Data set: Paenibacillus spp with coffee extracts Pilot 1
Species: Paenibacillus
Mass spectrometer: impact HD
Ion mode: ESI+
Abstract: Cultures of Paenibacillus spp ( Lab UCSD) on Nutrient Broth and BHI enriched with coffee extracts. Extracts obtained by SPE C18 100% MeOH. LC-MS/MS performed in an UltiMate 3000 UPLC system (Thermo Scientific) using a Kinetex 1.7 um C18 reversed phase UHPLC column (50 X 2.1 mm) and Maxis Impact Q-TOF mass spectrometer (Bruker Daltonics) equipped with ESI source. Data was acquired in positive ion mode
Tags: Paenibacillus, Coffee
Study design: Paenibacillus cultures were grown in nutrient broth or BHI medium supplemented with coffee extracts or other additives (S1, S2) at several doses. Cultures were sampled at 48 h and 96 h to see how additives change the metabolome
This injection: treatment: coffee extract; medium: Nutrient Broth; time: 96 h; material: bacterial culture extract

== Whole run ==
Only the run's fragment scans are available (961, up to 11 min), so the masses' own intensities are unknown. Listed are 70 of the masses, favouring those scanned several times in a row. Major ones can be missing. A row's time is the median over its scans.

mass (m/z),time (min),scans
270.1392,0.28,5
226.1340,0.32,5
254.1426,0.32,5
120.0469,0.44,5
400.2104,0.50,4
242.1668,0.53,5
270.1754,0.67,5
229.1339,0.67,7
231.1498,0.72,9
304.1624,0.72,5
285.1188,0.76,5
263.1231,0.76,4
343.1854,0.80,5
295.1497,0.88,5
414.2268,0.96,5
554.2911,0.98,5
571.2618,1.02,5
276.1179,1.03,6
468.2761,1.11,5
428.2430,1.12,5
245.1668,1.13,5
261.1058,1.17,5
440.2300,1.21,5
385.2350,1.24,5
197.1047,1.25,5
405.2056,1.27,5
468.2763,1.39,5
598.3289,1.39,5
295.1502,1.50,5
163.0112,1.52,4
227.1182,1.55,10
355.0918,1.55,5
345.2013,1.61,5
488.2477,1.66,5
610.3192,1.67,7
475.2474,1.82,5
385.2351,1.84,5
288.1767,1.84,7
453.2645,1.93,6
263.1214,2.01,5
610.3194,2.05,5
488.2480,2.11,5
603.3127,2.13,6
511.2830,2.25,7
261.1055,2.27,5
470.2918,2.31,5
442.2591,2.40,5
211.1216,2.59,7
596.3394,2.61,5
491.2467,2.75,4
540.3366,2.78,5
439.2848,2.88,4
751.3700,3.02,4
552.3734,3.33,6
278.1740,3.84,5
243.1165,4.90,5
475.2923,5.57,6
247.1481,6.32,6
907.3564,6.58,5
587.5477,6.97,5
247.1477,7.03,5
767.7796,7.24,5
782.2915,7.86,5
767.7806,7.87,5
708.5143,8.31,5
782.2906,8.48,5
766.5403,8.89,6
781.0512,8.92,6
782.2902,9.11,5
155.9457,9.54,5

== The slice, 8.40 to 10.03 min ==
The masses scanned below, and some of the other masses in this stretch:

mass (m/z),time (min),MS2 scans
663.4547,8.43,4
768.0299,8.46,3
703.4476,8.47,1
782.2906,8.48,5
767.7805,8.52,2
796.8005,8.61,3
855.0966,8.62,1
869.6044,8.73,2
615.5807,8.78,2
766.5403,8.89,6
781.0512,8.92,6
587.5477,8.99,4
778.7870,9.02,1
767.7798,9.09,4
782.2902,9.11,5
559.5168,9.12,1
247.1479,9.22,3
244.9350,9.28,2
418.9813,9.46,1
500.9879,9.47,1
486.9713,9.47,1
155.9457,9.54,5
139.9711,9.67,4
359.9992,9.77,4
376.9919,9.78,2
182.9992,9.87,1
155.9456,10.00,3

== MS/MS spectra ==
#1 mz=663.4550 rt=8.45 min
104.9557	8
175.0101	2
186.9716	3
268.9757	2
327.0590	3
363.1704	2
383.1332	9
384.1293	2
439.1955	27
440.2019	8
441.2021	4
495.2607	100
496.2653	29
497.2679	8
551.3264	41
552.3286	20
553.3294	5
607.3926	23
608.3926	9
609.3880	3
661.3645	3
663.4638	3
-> Neutral losses: C4H8 to 607.3926. Tentative composition C42H64O4P+. This spectrum alone may not be enough to confirm it. Some main peaks are unassigned, so the spectrum may be mixed.

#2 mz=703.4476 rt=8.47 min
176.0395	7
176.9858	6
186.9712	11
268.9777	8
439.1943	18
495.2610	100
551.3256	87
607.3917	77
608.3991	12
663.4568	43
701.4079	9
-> Peaks explained: 663.4568 C42H64O4P+, 551.3256 C32H49NaO4P+, 495.2610 C28H41NaO4P+. Tentative composition C42H65NaO5P+.

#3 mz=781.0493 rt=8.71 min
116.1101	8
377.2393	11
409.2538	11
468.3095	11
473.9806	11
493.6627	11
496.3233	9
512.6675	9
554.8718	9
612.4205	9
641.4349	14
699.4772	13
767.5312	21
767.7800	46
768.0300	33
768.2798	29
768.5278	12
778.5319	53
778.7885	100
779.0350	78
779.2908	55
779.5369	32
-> Tentative composition C34H21O22+. A better scan would help confirm this. Some main peaks are unassigned, so the spectrum may be mixed.

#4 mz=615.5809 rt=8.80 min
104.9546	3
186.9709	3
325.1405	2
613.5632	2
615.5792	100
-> Likely inorganic or metal-containing ion.

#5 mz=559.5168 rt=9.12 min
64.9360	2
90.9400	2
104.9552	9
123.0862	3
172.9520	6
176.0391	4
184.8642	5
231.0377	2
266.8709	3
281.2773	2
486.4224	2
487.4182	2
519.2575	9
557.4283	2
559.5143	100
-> Likely inorganic or metal-containing ion. A better scan would help confirm this.

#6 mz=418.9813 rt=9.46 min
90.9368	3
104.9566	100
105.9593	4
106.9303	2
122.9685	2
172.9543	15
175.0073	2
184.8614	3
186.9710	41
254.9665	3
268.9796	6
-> Likely inorganic or metal-containing ion.

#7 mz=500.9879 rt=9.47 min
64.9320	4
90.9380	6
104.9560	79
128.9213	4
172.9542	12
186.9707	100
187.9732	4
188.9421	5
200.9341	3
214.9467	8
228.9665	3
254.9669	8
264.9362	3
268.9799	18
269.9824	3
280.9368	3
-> Likely inorganic or metal-containing ion.

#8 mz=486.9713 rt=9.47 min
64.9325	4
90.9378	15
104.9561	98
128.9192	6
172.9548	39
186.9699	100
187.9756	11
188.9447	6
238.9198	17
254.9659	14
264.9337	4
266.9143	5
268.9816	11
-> Likely inorganic or metal-containing ion.

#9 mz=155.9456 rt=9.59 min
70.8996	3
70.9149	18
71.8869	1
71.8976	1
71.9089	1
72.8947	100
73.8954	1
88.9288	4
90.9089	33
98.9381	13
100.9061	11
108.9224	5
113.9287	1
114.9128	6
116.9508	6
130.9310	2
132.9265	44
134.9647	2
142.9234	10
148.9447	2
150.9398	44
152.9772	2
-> Likely inorganic or metal-containing ion.

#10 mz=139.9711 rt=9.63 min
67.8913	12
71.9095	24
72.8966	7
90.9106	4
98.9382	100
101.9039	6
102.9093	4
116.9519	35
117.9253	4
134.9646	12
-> Likely inorganic or metal-containing ion.

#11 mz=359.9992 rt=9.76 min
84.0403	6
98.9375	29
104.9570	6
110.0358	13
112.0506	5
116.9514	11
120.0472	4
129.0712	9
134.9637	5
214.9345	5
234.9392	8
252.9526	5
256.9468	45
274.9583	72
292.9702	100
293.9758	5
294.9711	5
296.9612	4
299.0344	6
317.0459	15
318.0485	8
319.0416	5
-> Likely inorganic or metal-containing ion.

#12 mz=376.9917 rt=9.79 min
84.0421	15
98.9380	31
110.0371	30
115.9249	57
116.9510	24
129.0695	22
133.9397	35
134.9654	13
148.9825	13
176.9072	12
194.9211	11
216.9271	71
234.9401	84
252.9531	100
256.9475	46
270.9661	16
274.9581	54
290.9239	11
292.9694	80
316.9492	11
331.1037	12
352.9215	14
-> Likely inorganic or metal-containing ion.

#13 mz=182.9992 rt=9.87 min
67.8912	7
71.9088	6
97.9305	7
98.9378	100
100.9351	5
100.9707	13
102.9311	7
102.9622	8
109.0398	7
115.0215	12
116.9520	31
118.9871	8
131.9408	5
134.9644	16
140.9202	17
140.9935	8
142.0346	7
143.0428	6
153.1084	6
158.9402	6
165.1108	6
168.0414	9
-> Likely inorganic or metal-containing ion.

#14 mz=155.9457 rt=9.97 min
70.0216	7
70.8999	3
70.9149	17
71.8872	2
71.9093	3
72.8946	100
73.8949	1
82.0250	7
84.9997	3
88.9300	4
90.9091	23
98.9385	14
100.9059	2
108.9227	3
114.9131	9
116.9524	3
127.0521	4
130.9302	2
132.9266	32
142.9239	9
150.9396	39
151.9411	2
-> Likely inorganic or metal-containing ion.

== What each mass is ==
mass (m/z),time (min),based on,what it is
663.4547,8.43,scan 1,tentatively C42H64O4P+ (the spectrum may be mixed)
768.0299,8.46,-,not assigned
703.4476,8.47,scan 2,tentatively C42H65NaO5P+
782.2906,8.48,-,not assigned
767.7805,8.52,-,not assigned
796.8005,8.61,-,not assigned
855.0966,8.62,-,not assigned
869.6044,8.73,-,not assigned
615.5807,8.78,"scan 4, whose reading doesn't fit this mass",not assigned
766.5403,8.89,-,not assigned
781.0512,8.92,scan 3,tentatively C34H21O22+ (the spectrum may be mixed)
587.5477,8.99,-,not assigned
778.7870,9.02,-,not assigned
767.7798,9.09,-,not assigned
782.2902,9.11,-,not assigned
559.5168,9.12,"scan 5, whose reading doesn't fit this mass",not assigned
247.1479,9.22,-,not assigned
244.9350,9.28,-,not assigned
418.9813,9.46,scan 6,probably an inorganic or metal-containing ion
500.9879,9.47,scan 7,probably an inorganic or metal-containing ion
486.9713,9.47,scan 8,probably an inorganic or metal-containing ion
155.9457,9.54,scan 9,probably an inorganic or metal-containing ion
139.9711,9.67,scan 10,probably an inorganic or metal-containing ion
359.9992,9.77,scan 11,probably an inorganic or metal-containing ion
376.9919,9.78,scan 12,probably an inorganic or metal-containing ion
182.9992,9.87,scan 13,probably an inorganic or metal-containing ion
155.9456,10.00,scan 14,probably an inorganic or metal-containing ion